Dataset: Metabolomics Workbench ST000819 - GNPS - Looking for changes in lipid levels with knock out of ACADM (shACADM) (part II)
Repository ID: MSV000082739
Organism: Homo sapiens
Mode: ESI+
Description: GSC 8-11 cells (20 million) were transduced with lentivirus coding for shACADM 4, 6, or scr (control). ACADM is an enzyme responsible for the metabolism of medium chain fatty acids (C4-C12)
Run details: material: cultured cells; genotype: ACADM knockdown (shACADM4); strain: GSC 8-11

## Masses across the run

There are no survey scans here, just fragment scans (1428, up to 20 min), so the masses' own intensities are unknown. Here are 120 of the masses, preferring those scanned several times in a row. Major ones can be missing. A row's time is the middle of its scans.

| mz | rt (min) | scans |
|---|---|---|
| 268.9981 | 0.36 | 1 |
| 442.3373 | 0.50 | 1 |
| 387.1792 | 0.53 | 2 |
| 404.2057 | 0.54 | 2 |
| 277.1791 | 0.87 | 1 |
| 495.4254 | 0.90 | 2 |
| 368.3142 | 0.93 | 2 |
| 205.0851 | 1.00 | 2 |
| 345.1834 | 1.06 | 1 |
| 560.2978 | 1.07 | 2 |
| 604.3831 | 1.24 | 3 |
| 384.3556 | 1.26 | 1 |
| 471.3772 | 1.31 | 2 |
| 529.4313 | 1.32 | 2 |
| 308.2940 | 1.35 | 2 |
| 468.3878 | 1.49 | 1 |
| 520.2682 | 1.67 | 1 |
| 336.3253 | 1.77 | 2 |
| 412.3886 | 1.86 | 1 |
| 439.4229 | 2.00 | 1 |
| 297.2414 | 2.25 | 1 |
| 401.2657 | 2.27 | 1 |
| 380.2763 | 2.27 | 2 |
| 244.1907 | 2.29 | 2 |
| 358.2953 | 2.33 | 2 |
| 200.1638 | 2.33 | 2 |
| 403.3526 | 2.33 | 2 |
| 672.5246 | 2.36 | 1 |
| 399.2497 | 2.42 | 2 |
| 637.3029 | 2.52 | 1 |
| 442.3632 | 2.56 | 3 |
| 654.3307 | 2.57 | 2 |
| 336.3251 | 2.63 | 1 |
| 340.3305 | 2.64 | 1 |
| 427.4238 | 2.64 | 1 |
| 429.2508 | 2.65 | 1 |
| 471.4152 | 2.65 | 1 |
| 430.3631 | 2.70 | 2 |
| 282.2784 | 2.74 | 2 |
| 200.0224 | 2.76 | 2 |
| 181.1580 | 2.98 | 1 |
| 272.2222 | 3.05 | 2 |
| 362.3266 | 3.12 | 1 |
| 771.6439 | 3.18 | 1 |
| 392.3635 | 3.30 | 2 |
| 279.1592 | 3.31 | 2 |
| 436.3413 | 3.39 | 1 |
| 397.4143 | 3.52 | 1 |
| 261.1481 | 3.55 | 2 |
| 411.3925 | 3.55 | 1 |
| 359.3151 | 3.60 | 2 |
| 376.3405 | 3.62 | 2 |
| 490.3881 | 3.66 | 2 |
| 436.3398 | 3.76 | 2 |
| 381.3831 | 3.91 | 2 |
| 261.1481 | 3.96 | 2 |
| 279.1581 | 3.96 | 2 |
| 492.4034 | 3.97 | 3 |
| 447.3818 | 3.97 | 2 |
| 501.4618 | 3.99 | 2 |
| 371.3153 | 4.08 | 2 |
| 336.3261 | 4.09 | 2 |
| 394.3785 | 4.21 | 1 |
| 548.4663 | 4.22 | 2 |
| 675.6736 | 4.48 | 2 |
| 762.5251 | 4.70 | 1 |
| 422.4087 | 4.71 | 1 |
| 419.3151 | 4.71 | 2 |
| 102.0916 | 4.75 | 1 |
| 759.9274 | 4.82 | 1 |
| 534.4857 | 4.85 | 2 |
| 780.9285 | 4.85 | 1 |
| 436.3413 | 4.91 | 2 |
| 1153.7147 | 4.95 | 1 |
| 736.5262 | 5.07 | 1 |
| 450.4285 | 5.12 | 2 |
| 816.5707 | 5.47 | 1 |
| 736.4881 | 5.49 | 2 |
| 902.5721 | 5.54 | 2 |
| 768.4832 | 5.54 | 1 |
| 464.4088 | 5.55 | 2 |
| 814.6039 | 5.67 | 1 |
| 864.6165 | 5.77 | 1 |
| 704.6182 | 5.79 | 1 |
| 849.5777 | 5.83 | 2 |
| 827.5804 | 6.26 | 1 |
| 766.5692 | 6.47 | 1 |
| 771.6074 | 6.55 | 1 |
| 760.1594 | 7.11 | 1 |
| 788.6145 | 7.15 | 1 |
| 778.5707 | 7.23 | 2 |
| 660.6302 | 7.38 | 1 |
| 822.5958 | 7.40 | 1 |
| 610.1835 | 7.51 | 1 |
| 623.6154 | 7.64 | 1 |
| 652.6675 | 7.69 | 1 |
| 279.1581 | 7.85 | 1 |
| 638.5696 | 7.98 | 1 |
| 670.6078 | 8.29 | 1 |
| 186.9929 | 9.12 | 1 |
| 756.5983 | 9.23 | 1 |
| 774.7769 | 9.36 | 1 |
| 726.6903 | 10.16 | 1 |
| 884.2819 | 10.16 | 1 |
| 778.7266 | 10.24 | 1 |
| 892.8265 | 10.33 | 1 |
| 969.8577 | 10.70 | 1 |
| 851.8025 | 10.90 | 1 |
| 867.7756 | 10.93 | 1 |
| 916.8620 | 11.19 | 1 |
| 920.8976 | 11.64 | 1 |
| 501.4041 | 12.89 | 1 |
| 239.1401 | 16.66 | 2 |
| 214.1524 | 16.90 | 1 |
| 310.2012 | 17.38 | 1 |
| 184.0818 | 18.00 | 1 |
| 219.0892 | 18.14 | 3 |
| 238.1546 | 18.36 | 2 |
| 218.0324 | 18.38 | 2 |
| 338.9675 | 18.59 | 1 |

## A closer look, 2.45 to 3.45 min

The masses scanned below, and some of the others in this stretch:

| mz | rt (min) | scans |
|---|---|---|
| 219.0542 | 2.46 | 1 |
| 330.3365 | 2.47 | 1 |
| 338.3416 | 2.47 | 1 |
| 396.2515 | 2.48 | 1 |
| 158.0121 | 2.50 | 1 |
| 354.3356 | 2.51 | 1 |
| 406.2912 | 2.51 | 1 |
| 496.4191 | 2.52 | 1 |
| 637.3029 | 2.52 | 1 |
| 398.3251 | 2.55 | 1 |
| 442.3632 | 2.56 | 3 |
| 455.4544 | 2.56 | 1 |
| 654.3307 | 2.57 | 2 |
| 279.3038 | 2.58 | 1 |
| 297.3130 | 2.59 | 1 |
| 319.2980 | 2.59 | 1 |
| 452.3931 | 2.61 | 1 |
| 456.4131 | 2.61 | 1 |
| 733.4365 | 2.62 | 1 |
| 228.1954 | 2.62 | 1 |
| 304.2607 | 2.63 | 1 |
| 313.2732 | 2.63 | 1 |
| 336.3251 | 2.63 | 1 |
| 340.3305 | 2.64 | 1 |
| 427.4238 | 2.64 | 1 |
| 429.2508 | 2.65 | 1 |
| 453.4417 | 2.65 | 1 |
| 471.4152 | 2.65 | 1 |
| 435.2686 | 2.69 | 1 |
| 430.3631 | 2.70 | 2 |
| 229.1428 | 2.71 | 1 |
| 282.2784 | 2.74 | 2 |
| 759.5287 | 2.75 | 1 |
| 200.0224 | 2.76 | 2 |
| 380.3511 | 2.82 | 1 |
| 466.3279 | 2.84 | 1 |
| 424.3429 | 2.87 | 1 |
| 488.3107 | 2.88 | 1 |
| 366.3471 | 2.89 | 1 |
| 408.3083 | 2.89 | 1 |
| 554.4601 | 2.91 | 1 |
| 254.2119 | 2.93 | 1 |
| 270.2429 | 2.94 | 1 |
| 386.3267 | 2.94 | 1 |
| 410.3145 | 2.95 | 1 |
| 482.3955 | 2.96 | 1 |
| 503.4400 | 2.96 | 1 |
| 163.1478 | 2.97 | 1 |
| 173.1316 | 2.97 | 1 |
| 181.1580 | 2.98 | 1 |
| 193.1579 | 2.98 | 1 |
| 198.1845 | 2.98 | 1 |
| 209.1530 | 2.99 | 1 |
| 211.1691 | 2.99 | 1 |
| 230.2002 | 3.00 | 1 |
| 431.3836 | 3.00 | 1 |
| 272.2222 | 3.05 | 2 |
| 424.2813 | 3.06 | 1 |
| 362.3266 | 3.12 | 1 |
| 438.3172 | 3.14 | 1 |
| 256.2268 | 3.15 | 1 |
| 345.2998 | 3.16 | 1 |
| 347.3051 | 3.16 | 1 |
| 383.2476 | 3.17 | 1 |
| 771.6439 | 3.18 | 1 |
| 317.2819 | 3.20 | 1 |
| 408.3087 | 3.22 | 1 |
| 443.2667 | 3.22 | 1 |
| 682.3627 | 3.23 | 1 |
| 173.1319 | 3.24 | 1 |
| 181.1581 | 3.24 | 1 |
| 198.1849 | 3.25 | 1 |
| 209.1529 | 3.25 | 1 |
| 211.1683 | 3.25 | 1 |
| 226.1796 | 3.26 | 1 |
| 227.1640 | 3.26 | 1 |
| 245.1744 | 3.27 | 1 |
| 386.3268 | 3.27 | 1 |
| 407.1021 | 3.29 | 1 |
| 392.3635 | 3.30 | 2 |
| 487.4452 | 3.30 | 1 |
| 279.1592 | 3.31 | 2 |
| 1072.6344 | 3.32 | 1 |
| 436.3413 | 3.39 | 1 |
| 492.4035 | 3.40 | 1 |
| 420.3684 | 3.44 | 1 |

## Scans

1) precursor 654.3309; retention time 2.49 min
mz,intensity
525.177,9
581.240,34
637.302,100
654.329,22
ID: Tentatively CC(C)(C)c1ccc(OP2(=O)OCC3(CO2)COP(=O)(Oc2ccc(C(C)(C)C)cc2C(C)(C)C)OC3)c(C(C)(C)C)c1 (C33H50O8P2, [M+NH4]+). (p = 0.63).
Structure candidates for C33H50O8P2 [M+NH4]+, most likely first:
CC(C)(C)c1ccc(OP2(=O)OCC3(CO2)COP(=O)(Oc2ccc(C(C)(C)C)cc2C(C)(C)C)OC3)c(C(C)(C)C)c1 0.63
other 0.37
Annotated peaks:
654.329 C33H54NO8P2+ precursor
637.302 C33H51O8P2+ (NH3 lost)
581.240 C29H43O8P2+ (C4H11N lost)
525.177 C25H35O8P2+

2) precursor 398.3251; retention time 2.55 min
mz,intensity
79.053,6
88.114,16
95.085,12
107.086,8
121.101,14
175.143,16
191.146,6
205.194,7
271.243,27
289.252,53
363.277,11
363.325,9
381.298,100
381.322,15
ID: The ion is C23H44NO4+. (p = 0.96).
Annotated peaks:
381.298 C23H41O4+ (NH3 lost)
289.252 C20H33O+
271.243 C20H31+
205.194 C15H25+
121.101 C9H13+
107.086 C8H11+
95.085 C7H11+
79.053 C6H7+

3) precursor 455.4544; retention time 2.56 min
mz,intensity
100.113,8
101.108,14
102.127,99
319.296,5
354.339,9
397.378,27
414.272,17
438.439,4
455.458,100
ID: By mass alone: 102.127 C6H16N+, 101.108 C5H13N2+. Formula candidates: C28H59N2O2+ 0.27. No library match.

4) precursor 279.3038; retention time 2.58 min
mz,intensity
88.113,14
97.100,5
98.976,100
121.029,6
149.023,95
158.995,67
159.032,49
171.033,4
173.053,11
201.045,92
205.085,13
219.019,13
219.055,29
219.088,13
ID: By mass alone: 97.100 C7H13+. No confident formula. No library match.

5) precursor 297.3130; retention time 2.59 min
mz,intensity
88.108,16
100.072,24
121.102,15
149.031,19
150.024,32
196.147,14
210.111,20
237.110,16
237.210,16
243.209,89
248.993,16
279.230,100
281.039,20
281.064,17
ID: No confident formula. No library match.

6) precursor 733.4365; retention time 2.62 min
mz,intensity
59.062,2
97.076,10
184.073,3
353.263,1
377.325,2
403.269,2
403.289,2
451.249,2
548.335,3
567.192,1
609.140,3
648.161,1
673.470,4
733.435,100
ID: By mass alone: 97.076 C5H9N2+. No confident formula. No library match.

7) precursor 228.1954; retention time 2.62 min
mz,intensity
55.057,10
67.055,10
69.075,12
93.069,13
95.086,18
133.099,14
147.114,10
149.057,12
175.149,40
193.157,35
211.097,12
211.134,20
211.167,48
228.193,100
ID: By mass alone: 95.086 C7H11+. No confident formula. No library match.

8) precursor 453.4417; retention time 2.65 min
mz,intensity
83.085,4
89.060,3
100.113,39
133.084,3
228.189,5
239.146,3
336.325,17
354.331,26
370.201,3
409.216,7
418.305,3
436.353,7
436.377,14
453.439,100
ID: By mass alone: 100.113 C6H14N+, 89.060 C4H9O2+, 83.085 C6H11+. No confident formula. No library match.

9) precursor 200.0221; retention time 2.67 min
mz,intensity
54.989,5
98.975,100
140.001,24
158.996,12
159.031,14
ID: Reads as calcium adduct ion (CaC6H10NO4+). (p = 0.80)

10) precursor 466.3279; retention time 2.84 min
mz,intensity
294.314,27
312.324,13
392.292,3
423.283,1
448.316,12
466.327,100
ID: Ion C23H49NO6P+, likely [M+H]+ of C23H48NO6P; structure open. (p = 0.98). Likely class: Glycerophospholipids.
Annotated peaks:
466.327 C23H49NO6P+ precursor
448.316 C23H47NO5P+ (H2O lost)
392.292 C20H43NO4P+ (C3H6O2 lost)
312.324 C20H42NO+
294.314 C20H40N+

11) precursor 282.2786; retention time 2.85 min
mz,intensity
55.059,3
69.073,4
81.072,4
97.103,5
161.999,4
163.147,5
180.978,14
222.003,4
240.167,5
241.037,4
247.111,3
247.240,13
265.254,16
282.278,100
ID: Ion C18H36NO+, likely [M+H]+ of C18H35NO; structure open.

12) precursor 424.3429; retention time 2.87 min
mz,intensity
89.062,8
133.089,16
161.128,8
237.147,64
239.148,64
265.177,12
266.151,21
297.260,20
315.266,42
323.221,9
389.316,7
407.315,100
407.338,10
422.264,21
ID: No confident formula. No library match.

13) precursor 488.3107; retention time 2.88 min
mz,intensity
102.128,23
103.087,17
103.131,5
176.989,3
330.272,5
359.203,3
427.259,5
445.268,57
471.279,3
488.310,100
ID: Appears at about the same time as scan 10, and together they fit one molecule, C23H48NO6P, as [M+H]+ there and [M+Na]+ here. Tentatively the lipid LPE O-18:1 (C23H48NO6P, [M+Na]+). A better scan would help confirm this. (p = 0.60).
Annotated peaks:
488.310 C23H48NNaO6P+ precursor
445.268 C21H43NaO6P+ (C2H5N lost)
427.259 C21H41NaO5P+ (C2H7NO lost)
102.128 C6H16N+

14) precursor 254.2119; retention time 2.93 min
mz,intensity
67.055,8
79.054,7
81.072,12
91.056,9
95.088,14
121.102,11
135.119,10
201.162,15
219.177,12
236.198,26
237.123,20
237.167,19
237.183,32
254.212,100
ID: Best ion formula, uncertain: C15H28NO2+.

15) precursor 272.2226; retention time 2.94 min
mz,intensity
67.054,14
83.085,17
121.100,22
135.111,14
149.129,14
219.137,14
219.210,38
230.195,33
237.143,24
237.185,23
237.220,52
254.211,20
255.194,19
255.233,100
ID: Best ion formula, uncertain: C15H30NO3+. Another ion of the same compound would help confirm this. Much of the strong signal is not assigned to this ion.

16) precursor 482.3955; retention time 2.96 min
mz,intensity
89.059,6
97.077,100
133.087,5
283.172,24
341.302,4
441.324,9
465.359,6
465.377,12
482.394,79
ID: By mass alone: 97.077 C5H9N2+, 89.059 C4H9O2+. No confident formula. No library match.

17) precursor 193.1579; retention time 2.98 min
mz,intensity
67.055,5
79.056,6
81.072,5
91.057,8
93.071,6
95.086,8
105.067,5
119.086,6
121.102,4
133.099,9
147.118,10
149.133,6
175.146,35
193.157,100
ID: The ion is C13H21O+. A better scan would help confirm this.

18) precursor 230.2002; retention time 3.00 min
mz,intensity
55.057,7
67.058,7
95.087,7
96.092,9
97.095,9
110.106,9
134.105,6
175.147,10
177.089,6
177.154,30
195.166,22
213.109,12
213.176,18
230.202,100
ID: No confident formula. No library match.

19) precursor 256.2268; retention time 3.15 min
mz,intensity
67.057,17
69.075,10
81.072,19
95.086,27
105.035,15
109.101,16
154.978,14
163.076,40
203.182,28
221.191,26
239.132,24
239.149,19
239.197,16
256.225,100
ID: Best ion formula, uncertain: C15H30NO2+.

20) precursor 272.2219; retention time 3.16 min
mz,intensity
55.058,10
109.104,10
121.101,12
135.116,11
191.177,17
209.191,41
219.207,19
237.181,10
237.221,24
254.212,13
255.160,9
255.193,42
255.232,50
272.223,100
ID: Best ion formula, uncertain: C15H30NO3+.

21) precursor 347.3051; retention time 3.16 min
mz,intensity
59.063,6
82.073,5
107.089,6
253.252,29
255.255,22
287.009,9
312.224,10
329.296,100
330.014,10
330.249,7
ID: The ion is C20H41O4+. The selected precursor is its M+2 isotope peak.

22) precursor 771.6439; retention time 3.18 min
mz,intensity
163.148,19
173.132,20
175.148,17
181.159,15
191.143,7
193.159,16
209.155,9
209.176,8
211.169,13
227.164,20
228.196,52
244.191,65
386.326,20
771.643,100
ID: By mass alone: 173.132 C13H17+, 163.148 C12H19+. No confident formula. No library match.

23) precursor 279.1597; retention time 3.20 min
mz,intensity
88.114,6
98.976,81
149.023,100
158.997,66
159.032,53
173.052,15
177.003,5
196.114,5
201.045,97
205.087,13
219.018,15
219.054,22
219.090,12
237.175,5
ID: Reads as calcium adduct ion (CaC10H27N2O4+). (p = 0.73)

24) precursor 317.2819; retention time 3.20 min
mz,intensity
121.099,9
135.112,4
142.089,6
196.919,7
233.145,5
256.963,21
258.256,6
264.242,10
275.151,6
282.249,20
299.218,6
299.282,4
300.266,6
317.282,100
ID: No confident formula. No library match.

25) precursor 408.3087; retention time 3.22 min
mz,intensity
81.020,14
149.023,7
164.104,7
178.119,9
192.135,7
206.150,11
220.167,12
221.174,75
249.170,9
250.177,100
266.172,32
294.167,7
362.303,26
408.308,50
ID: The ion is C24H42NO4+. (p = 0.96). Likely class: Benzene and substituted derivatives. A better scan would help confirm this.
Annotated peaks:
408.308 C24H42NO4+ precursor
362.303 C23H40NO2+ (CH2O2 lost)
221.174 C11H25O4+
149.023 C8H5O3+

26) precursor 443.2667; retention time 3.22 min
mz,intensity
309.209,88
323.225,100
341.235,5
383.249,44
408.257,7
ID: Formula candidates: C29H35N2O2+ 0.32. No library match.

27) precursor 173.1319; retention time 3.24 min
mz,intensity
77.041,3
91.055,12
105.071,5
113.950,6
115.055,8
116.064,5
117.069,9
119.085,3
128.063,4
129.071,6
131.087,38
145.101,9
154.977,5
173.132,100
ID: The ion is C13H17+. Another ion of the same compound would help confirm this.

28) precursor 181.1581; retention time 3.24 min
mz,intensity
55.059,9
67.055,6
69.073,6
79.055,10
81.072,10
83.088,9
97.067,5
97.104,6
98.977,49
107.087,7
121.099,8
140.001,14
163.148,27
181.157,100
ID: The ion is C12H21O+. Another ion of the same compound would help confirm this.

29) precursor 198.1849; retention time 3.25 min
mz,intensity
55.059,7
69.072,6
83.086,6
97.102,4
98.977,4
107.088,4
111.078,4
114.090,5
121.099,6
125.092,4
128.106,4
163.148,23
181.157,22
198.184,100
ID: Neutral losses: H2O + NH3 to 163.148. By mass alone: 97.102 C7H13+, 83.086 C6H11+. No confident formula. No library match.

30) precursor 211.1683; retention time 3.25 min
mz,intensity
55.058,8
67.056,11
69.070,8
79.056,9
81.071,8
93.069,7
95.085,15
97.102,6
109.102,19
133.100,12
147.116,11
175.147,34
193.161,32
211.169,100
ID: The ion is C13H23O2+.

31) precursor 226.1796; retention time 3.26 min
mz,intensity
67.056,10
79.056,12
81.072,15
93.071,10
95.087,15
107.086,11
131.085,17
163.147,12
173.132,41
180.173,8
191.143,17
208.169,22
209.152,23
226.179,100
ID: The ion is C13H24NO2+. (p = 1.00).
Annotated peaks:
226.179 C13H24NO2+ precursor
209.152 C13H21O2+ (NH3 lost)
208.169 C13H22NO+ (H2O lost)
191.143 C13H19O+ (H2O + NH3 lost)
180.173 C12H22N+ (CH2O2 lost)
173.132 C13H17+ (2 H2O + NH3 lost)
163.147 C12H19+ (CH5NO2 lost)
131.085 C10H11+
107.086 C8H11+
93.071 C7H9+

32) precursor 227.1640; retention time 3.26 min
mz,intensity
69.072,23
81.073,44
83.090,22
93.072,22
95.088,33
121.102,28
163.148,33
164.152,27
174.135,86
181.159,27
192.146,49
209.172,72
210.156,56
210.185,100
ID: Best ion formula, uncertain: C13H23O3+. Another ion of the same compound would help confirm this.

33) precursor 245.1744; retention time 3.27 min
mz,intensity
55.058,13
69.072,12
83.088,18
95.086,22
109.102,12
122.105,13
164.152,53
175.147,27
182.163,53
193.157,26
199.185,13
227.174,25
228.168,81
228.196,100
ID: Ion C13H25O4+, likely [M+H]+ of C13H24O4; structure open. Much of the strong signal is not assigned to this ion.

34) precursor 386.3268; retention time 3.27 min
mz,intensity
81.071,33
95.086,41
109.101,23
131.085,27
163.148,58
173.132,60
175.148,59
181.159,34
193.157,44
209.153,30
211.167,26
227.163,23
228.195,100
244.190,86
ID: Best ion formula, uncertain: C22H44NO4+. A better scan would help confirm this. (p = 0.66).
Annotated peaks:
244.190 C13H26NO3+
228.195 C13H26NO2+
227.163 C13H23O3+
209.153 C13H21O2+
193.157 C13H21O+
181.159 C12H21O+
175.148 C13H19+
173.132 C13H17+
163.148 C12H19+
131.085 C10H11+
109.101 C8H13+
95.086 C7H11+

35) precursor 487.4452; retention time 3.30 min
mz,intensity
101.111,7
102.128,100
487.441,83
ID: By mass alone: 102.128 C6H16N+. Formula candidates: C28H59N2O4+ 0.18. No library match.

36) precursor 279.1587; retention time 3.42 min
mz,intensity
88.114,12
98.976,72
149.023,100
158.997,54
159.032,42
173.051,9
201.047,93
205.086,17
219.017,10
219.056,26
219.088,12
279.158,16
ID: Best ion formula, uncertain: C16H23O4+. May be an in-source fragment.

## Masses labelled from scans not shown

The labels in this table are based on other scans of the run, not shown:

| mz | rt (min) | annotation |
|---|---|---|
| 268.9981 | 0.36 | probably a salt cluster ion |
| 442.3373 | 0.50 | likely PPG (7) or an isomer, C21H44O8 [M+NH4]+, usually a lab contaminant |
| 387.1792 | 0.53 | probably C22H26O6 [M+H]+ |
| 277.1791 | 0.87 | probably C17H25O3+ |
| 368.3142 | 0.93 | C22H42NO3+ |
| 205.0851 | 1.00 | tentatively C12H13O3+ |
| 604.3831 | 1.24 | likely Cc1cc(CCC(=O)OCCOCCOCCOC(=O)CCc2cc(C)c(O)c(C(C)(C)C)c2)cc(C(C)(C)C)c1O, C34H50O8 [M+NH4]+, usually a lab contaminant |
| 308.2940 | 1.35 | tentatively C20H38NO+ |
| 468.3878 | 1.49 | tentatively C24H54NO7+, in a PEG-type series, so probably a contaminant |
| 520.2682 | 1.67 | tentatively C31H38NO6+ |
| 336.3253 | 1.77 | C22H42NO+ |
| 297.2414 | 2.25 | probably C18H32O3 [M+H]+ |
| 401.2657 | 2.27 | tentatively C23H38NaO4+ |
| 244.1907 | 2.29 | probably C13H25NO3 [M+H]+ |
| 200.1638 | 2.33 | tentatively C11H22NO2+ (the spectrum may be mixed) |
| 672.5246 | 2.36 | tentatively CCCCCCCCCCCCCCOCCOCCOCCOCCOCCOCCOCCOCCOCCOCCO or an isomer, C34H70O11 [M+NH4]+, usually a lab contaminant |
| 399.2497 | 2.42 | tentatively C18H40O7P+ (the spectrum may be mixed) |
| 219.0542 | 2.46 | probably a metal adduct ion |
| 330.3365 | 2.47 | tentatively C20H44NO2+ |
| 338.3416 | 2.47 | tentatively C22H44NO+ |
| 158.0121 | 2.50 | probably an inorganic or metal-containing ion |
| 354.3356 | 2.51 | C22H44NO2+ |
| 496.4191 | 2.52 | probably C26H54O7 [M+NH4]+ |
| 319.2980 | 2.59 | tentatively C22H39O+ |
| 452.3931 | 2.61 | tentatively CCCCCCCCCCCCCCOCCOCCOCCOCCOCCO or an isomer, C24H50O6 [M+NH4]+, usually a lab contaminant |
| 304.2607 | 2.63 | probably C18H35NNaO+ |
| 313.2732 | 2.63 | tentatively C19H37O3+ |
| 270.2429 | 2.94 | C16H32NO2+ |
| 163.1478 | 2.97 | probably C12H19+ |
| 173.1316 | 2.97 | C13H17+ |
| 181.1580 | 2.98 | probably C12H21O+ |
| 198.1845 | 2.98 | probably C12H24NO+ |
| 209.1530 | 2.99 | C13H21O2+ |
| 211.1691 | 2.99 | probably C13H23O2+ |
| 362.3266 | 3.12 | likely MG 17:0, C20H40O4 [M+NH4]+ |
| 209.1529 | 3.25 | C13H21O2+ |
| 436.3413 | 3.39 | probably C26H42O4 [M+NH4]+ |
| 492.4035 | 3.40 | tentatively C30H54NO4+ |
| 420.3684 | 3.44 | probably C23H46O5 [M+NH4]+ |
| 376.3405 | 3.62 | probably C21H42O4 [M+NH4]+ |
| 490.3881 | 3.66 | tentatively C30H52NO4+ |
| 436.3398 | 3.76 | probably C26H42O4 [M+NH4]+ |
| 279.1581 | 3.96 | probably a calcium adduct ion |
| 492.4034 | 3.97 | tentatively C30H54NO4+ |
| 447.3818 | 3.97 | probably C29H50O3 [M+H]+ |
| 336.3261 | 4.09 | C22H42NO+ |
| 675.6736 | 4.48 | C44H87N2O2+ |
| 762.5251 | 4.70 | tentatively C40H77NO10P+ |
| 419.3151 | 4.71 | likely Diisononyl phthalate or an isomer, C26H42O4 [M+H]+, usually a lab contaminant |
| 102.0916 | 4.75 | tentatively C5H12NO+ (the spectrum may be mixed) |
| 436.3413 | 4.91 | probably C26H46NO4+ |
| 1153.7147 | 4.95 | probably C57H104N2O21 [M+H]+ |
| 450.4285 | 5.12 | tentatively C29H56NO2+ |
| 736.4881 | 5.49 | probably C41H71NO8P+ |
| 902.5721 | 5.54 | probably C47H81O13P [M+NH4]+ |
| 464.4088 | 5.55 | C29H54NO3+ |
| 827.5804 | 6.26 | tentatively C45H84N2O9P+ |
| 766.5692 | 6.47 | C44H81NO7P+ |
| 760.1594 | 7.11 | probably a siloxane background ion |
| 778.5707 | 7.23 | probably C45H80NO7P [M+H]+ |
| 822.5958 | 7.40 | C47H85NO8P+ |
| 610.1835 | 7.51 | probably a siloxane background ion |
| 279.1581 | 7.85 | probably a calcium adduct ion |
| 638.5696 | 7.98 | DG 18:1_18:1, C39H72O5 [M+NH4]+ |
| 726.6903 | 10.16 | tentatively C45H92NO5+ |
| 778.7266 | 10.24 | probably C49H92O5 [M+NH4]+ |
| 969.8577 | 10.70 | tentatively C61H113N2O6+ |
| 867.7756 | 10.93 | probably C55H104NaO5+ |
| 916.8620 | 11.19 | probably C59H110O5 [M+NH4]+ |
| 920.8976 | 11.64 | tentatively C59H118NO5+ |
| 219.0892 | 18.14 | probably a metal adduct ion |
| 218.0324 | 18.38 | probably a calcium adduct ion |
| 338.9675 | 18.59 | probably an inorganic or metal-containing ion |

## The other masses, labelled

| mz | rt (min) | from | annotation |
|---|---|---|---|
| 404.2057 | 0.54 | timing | probably [M+NH4]+ of the molecule that gives 387.1792 (C22H26O6) |
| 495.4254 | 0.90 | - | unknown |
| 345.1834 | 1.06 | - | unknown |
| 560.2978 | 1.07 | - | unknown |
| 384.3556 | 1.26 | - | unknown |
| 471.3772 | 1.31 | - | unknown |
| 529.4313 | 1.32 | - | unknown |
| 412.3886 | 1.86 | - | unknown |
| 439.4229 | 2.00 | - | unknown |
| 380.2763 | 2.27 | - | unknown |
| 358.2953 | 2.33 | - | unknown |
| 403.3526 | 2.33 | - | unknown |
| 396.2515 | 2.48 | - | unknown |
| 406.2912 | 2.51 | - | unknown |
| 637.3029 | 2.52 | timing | probably [M+H]+ of the molecule that gives 654.3307 (C33H50O8P2), usually a lab contaminant |
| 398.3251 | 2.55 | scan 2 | C23H44NO4+ |
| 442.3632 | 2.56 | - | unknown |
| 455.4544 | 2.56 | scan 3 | unknown |
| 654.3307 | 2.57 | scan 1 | tentatively CC(C)(C)c1ccc(OP2(=O)OCC3(CO2)COP(=O)(Oc2ccc(C(C)(C)C)cc2C(C)(C)C)OC3)c(C(C)(C)C)c1, C33H50O8P2 [M+NH4]+, usually a lab contaminant |
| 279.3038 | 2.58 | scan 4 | unknown |
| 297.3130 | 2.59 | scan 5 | unknown |
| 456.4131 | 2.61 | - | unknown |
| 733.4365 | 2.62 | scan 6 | unknown |
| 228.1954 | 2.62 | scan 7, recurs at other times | unknown (perhaps background, or a peak's tail) |
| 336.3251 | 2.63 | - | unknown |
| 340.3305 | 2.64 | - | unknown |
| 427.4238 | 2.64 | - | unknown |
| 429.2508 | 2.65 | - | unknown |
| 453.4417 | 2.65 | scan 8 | unknown |
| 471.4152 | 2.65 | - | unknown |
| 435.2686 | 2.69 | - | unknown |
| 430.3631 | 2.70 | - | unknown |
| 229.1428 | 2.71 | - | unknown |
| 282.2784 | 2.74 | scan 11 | probably C18H35NO [M+H]+ |
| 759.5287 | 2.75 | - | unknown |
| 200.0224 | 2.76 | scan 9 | probably a calcium adduct ion |
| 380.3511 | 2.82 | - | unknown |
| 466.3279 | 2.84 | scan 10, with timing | probably [M+H]+ of the molecule that gives 488.3107 (tentatively LPE O-18:1) |
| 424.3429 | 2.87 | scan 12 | unknown |
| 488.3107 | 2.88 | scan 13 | tentatively LPE O-18:1, C23H48NO6P [M+Na]+ |
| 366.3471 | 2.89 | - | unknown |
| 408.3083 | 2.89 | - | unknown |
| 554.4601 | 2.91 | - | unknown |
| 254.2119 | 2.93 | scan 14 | tentatively C15H28NO2+ |
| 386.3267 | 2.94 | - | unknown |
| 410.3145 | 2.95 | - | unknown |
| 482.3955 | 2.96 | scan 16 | unknown |
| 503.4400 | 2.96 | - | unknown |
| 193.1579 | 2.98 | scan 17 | probably C13H21O+ |
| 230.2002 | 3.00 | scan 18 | unknown |
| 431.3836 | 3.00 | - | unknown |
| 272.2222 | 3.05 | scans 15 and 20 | tentatively C15H30NO3+ (the spectrum may be mixed) |
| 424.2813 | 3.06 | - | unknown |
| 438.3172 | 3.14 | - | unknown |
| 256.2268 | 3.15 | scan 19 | tentatively C15H30NO2+ |
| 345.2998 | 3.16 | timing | probably [M+H]+ of the molecule that gives 362.3266 (likely MG 17:0) |
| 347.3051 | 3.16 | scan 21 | perhaps an isotope peak of C20H41O4+ |
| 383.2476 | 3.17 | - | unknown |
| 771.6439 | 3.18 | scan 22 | unknown |
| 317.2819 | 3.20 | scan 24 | unknown |
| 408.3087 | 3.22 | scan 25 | probably C24H42NO4+ |
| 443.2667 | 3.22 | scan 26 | unknown |
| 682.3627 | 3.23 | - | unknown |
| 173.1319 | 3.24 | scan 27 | probably C13H17+ |
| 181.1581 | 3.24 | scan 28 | probably C12H21O+ |
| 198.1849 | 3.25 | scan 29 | unknown |
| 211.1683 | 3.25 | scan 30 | probably C13H23O2+ |
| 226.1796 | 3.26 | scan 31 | C13H24NO2+ |
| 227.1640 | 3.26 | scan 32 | tentatively C13H23O3+ |
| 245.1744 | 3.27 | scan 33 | probably C13H24O4 [M+H]+ (the spectrum may be mixed) |
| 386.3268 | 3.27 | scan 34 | tentatively C22H44NO4+ |
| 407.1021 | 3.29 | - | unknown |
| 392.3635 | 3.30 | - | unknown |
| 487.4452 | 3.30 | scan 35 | unknown |
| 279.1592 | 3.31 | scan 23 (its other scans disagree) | probably a calcium adduct ion |
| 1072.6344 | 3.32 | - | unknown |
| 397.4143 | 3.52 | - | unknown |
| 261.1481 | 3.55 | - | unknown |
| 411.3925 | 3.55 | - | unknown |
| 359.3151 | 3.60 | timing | probably [M+H]+ of the molecule that gives 376.3405 (C21H42O4) |
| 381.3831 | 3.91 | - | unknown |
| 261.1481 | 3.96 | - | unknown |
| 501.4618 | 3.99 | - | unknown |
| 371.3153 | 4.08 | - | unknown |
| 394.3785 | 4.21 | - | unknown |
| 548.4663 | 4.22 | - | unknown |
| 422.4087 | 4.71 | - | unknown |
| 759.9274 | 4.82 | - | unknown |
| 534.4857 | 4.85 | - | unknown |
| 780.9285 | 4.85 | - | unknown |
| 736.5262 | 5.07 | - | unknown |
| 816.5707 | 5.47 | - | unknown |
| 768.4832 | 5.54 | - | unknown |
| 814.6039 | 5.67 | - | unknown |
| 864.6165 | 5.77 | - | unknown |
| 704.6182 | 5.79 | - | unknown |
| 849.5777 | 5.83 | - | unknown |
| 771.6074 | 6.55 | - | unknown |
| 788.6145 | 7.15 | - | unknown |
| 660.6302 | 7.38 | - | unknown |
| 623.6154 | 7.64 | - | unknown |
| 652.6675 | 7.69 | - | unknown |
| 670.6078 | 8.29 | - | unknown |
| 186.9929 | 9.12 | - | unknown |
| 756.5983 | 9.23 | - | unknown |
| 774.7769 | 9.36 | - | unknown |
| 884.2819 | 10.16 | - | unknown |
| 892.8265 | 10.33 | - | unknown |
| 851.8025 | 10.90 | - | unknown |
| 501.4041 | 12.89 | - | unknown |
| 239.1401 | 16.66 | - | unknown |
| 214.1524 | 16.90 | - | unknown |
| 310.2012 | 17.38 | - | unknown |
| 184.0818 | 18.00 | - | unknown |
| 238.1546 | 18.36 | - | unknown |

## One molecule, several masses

- At 0.53 min, 2 masses probably come from one molecule, C22H26O6: 387.1792 [M+H]+ and 404.2057 [M+NH4]+.
- At 2.57 min, 2 masses probably come from one molecule, tentatively CC(C)(C)c1ccc(OP2(=O)OCC3(CO2)COP(=O)(Oc2ccc(C(C)(C)C)cc2C(C)(C)C)OC3)c(C(C)(C)C)c1 (C33H50O8P2), usually a lab contaminant: 654.3307 [M+NH4]+ and 637.3029 [M+H]+.
- At 2.88 min, 2 masses probably come from one molecule, tentatively LPE O-18:1 (C23H48NO6P): 488.3107 [M+Na]+ and 466.3279 [M+H]+.
- At 3.12 min, 2 masses probably come from one molecule, likely MG 17:0 (C20H40O4): 362.3266 [M+NH4]+ and 345.2998 [M+H]+.
- At 3.62 min, 2 masses probably come from one molecule, C21H42O4: 376.3405 [M+NH4]+ and 359.3151 [M+H]+.